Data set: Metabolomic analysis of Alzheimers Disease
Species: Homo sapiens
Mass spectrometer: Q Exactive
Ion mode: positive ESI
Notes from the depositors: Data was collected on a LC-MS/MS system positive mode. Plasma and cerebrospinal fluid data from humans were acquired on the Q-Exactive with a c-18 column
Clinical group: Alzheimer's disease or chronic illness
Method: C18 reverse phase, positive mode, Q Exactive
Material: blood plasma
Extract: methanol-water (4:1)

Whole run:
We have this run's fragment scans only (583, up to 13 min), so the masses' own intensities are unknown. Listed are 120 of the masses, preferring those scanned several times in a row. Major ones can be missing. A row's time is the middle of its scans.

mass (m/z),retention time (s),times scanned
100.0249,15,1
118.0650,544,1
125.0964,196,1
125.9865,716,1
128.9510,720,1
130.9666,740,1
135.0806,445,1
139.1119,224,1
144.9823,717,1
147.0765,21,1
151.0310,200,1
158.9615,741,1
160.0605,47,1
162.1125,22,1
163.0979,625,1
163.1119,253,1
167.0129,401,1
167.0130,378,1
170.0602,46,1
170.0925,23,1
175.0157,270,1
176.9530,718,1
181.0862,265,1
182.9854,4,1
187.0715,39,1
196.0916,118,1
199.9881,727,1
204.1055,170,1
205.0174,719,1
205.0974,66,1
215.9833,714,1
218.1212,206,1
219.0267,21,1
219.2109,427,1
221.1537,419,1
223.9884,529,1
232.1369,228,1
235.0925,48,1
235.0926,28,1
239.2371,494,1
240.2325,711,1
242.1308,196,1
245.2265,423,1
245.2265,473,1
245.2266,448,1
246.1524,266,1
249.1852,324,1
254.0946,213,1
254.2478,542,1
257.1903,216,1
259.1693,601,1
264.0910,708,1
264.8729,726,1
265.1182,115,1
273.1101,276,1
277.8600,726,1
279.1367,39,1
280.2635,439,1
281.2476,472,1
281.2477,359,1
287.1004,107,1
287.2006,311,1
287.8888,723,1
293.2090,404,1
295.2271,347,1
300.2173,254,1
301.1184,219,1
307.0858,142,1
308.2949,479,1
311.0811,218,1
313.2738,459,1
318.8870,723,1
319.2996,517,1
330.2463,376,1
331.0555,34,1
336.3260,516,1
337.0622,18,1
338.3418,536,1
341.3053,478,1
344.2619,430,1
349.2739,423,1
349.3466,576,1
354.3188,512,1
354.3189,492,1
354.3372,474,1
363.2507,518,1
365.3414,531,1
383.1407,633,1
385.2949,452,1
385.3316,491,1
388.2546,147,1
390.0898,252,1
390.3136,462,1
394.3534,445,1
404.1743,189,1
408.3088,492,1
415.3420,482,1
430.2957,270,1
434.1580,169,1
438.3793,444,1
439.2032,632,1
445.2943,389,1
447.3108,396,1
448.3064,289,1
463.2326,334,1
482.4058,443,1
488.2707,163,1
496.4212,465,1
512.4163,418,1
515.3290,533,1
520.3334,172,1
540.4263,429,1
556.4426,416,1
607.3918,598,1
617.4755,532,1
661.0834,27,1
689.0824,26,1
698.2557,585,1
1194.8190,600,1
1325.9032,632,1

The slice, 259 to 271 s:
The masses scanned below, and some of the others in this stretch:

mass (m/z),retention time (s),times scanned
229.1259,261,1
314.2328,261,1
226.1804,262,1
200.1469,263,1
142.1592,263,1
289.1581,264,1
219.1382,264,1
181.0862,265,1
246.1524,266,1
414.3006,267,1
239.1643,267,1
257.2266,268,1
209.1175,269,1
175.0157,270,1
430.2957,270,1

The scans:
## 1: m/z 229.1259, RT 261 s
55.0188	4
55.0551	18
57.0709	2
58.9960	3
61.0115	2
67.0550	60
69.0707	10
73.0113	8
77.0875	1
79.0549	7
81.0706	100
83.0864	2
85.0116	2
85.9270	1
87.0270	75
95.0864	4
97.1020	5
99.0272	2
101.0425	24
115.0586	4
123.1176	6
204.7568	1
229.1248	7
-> The ion is C12H21O2S+. Confidence 0.99.
Fragment ions:
55.0188 C3H3O+
55.0551 C4H7+
67.0550 C5H7+
69.0707 C5H9+
73.0113 C3H5S+
79.0549 C6H7+
81.0706 C6H9+
87.0270 C4H7S+
95.0864 C7H11+
97.1020 C7H13+
101.0425 C5H9S+
123.1176 C9H15+
229.1248 precursor

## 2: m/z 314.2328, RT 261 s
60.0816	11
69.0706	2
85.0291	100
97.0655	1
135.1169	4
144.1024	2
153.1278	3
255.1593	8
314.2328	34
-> CAR 10:1, C17H32NO4, [M]+ (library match). Compound class: acylcarnitine.
Fragment ions:
60.0816 C3H10N+
85.0291 C4H5O2+
135.1169 C10H15+
153.1278 C10H17O+
255.1593 C14H23O4+ (C3H9N lost)
314.2328 precursor

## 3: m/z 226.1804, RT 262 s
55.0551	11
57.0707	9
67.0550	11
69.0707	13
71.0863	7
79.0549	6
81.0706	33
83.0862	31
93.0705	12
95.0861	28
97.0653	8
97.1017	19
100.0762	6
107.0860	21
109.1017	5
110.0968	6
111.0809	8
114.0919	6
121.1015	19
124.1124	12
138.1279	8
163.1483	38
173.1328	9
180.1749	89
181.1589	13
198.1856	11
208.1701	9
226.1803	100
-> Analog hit: FA 13:1;O2 | [M+H-H2O]+ | delta -0.9840 | +HN -O. That gives C13H24NO2+. Reads as O replaced by NH (such as acid to amide). The formula is firmer than the structure.
Fragment ions:
55.0551 C4H7+
57.0707 C4H9+
67.0550 C5H7+
69.0707 C5H9+
71.0863 C5H11+
79.0549 C6H7+
81.0706 C6H9+
83.0862 C6H11+
93.0705 C7H9+
95.0861 C7H11+
97.0653 C6H9O+
97.1017 C7H13+
100.0762 C5H10NO+
107.0860 C8H11+
109.1017 C8H13+
110.0968 C7H12N+
111.0809 C7H11O+
114.0919 C6H12NO+
121.1015 C9H13+
124.1124 C8H14N+
138.1279 C9H16N+ (C4H8O2 lost)
163.1483 C12H19+ (CH5NO2 lost)
180.1749 C12H22N+ (CH2O2 lost)
181.1589 C12H21O+ (CH3NO lost)
226.1803 precursor

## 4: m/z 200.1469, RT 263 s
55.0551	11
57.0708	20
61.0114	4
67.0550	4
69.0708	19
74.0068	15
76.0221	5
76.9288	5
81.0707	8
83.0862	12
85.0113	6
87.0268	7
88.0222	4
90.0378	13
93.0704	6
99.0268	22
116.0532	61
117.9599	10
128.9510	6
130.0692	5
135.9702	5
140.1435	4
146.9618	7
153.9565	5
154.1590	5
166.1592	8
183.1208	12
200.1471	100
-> The ion is C11H22NS+. Confidence 0.96.
Fragment ions:
55.0551 C4H7+
57.0708 C4H9+
61.0114 C2H5S+
67.0550 C5H7+
69.0708 C5H9+
74.0068 C2H4NS+
76.0221 C2H6NS+
81.0707 C6H9+
83.0862 C6H11+
85.0113 C4H5S+
87.0268 C4H7S+
88.0222 C3H6NS+
90.0378 C3H8NS+
93.0704 C7H9+
99.0268 C5H7S+
116.0532 C5H10NS+ (C6H12 lost)
130.0692 C6H12NS+ (C5H10 lost)
140.1435 C9H18N+ (C2H4S lost)
154.1590 C10H20N+ (CH2S lost)
166.1592 C11H20N+ (H2S lost)
183.1208 C11H19S+ (NH3 lost)
200.1471 precursor

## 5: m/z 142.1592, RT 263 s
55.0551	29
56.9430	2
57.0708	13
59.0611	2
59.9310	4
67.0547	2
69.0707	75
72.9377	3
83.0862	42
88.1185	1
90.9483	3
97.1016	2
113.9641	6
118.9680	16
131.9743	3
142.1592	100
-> The ion is C9H20N+. Confidence 1.00.
Fragment ions:
55.0551 C4H7+ (C5H13N lost)
57.0708 C4H9+ (C5H11N lost)
69.0707 C5H9+ (C4H11N lost)
83.0862 C6H11+ (C3H9N lost)
142.1592 precursor

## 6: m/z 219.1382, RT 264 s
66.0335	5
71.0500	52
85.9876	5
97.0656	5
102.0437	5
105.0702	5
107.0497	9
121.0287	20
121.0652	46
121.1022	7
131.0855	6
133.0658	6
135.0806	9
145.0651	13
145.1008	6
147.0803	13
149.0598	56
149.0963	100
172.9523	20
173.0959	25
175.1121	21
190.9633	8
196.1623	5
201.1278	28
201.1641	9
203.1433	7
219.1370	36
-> The ion is C14H19O2+. Confidence 0.99.
Possible structures for C14H18O2 [M+H]+ (probability):
17% 3-(4-ethoxyphenyl)-2,2-dimethylcyclobutan-1-one, CCOc1ccc(C2CC(=O)C2(C)C)cc1
83% other
Fragment ions:
71.0500 C4H7O+
97.0656 C6H9O+
105.0702 C8H9+
107.0497 C7H7O+
121.0287 C7H5O2+ (C7H14 lost)
121.0652 C8H9O+ (C6H10O lost)
121.1022 C9H13+ (C5H6O2 lost)
131.0855 C10H11+ (C4H8O2 lost)
133.0658 C9H9O+ (C5H10O lost)
135.0806 C9H11O+ (C5H8O lost)
145.0651 C10H9O+ (C4H10O lost)
145.1008 C11H13+ (C3H6O2 lost)
147.0803 C10H11O+ (C4H8O lost)
149.0598 C9H9O2+ (C5H10 lost)
149.0963 C10H13O+ (C4H6O lost)
173.0959 C12H13O+ (C2H6O lost)
175.1121 C12H15O+ (C2H4O lost)
201.1278 C14H17O+ (H2O lost)
219.1370 precursor

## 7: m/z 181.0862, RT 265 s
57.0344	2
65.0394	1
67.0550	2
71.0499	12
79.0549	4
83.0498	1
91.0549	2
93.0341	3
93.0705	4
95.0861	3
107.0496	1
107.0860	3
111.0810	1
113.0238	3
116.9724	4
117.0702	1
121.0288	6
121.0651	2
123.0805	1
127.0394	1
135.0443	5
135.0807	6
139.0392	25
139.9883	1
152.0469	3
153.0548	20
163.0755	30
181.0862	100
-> C10H13O3+; most likely C10H12O3 as [M+H]+. No structure assigned. Confidence 0.81.
Possible structures for C10H12O3 [M+H]+ (probability):
7% 1-(2,4-Dihydroxyphenyl)-1-butanone, CCCC(=O)c1ccc(O)cc1O
5% 4-hydroxy-6-[(E)-pent-1-enyl]pyran-2-one, CCCC=Cc1cc(O)cc(=O)o1
88% other
Fragment ions:
57.0344 C3H5O+
65.0394 C5H5+
67.0550 C5H7+
71.0499 C4H7O+
79.0549 C6H7+
91.0549 C7H7+ (C3H6O3 lost)
93.0341 C6H5O+ (C4H8O2 lost)
93.0705 C7H9+ (C3H4O3 lost)
95.0861 C7H11+ (C3H2O3 lost)
107.0496 C7H7O+ (C3H6O2 lost)
107.0860 C8H11+ (C2H2O3 lost)
113.0238 C5H5O3+ (C5H8 lost)
121.0288 C7H5O2+ (C3H8O lost)
121.0651 C8H9O+ (C2H4O2 lost)
123.0805 C8H11O+ (C2H2O2 lost)
135.0443 C8H7O2+ (C2H6O lost)
135.0807 C9H11O+ (CH2O2 lost)
139.0392 C7H7O3+ (C3H6 lost)
152.0469 C8H8O3+•
153.0548 C8H9O3+ (C2H4 lost)
163.0755 C10H11O2+ (H2O lost)
181.0862 precursor

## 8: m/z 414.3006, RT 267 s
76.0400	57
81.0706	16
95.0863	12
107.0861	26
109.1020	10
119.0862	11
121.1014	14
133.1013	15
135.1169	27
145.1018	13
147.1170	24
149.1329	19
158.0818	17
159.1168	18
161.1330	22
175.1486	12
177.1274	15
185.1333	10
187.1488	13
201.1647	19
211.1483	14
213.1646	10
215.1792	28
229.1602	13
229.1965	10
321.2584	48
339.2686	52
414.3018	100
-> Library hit: Glycoursodeoxycholic acid; C26H43NO5; [M+H-2H2O]+; CC(CCC(=O)NCC(=O)O)C1CCC2C3C(O)CC4CC(O)CCC4(C)C3CCC12C. Alternative with the same formula: glycodeoxycholic acid (CC(CCC(=O)NCC(=O)O)C1CCC2C3CCC4CC(O)CCC4(C)C3CC(O)C12C). Class: Lipids and lipid-like molecules > Steroids and steroid derivatives.
Fragment ions:
76.0400 C2H6NO2+
81.0706 C6H9+
95.0863 C7H11+
107.0861 C8H11+
109.1020 C8H13+
119.0862 C9H11+
121.1014 C9H13+
133.1013 C10H13+
135.1169 C10H15+
145.1018 C11H13+
147.1170 C11H15+
149.1329 C11H17+
158.0818 C7H12NO3+
159.1168 C12H15+
161.1330 C12H17+
175.1486 C13H19+
177.1274 C12H17O+
185.1333 C14H17+
187.1488 C14H19+
201.1647 C15H21+
211.1483 C16H19+
213.1646 C16H21+
229.1602 C16H21O+
229.1965 C17H25+
321.2584 C24H33+ (C2H7NO3 lost)
339.2686 C24H35O+ (C2H5NO2 lost)
414.3018 precursor

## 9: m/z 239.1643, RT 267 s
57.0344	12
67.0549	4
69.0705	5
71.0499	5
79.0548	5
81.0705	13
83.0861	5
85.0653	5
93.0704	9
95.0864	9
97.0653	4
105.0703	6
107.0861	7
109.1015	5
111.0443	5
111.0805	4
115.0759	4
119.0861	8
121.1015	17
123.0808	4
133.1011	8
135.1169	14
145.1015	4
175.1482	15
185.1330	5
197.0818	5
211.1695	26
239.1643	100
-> The ion is C14H23O3+. Confidence 0.99.
Fragment ions:
57.0344 C3H5O+
67.0549 C5H7+
69.0705 C5H9+
71.0499 C4H7O+
79.0548 C6H7+
81.0705 C6H9+
83.0861 C6H11+
85.0653 C5H9O+
93.0704 C7H9+
95.0864 C7H11+
97.0653 C6H9O+
105.0703 C8H9+
107.0861 C8H11+
109.1015 C8H13+
111.0443 C6H7O2+
111.0805 C7H11O+
115.0759 C6H11O2+
119.0861 C9H11+
121.1015 C9H13+
123.0808 C8H11O+
133.1011 C10H13+
135.1169 C10H15+
145.1015 C11H13+
175.1482 C13H19+ (CH2O2 + H2O lost)
185.1330 C14H17+ (3 H2O lost)
211.1695 C13H23O2+ (CO lost)
239.1643 precursor

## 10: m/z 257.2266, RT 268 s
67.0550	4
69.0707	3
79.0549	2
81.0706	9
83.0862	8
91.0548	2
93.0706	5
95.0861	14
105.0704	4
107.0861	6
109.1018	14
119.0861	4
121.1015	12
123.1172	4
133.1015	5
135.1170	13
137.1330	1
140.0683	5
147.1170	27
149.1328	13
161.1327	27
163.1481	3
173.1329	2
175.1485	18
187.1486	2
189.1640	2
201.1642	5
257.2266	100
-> The ion is C19H29+. Confidence 1.00. Likely class: Steroids and steroid derivatives.
Possible structures (probability):
11% Androstane-3,17-diol, CC12CCC3C(CCC4CC(O)CCC43C)C1CCC2O as [M+H-2H2O]+
9% CC12CCCC1C1CC=C3CC(O)CCC3(C)C1CC2 as [M+H-H2O]+
9% CC12CCCC=C1CCC1C2CCC2(C)C(O)CCC12 as [M+H-H2O]+
71% other
Fragment ions:
67.0550 C5H7+
69.0707 C5H9+
79.0549 C6H7+
81.0706 C6H9+
83.0862 C6H11+
91.0548 C7H7+
93.0706 C7H9+
95.0861 C7H11+
105.0704 C8H9+
107.0861 C8H11+
109.1018 C8H13+
119.0861 C9H11+
121.1015 C9H13+
123.1172 C9H15+
133.1015 C10H13+
135.1170 C10H15+
137.1330 C10H17+
147.1170 C11H15+
149.1328 C11H17+
161.1327 C12H17+ (C7H12 lost)
163.1481 C12H19+ (C7H10 lost)
173.1329 C13H17+ (C6H12 lost)
175.1485 C13H19+ (C6H10 lost)
187.1486 C14H19+ (C5H10 lost)
189.1640 C14H21+ (C5H8 lost)
201.1642 C15H21+ (C4H8 lost)
257.2266 precursor

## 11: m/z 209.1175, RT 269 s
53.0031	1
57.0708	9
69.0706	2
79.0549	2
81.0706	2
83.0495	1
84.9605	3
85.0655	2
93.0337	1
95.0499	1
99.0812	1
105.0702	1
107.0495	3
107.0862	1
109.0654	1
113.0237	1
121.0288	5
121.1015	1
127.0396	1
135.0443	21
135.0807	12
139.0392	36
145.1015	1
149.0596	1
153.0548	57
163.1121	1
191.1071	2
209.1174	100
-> The ion is C12H17O3+. Confidence 1.00.
Fragment ions:
57.0708 C4H9+
107.0495 C7H7O+
121.0288 C7H5O2+ (C5H12O lost)
135.0443 C8H7O2+ (C4H10O lost)
135.0807 C9H11O+ (C3H6O2 lost)
139.0392 C7H7O3+ (C5H10 lost)
153.0548 C8H9O3+ (C4H8 lost)
209.1174 precursor

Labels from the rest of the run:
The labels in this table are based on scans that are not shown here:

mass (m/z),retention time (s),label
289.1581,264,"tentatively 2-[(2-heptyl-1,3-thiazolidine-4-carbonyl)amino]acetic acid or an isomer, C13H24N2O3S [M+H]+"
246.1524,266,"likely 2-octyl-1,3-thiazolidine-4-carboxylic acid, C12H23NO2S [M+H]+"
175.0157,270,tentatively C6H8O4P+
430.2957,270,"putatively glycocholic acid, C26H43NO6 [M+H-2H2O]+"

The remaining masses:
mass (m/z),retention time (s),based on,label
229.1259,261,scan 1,C12H21O2S+
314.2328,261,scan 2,"putatively CAR 10:1, C17H32NO4 [M]+"
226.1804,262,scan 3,C13H24NO2+
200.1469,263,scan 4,C11H22NS+
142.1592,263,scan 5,C9H20N+
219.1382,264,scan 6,C14H19O2+
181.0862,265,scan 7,probably C10H12O3 [M+H]+
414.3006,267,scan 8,"putatively Glycoursodeoxycholic acid or an isomer, C26H43NO5 [M+H-2H2O]+"
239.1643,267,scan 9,C14H23O3+
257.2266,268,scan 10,C19H29+
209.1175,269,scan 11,C12H17O3+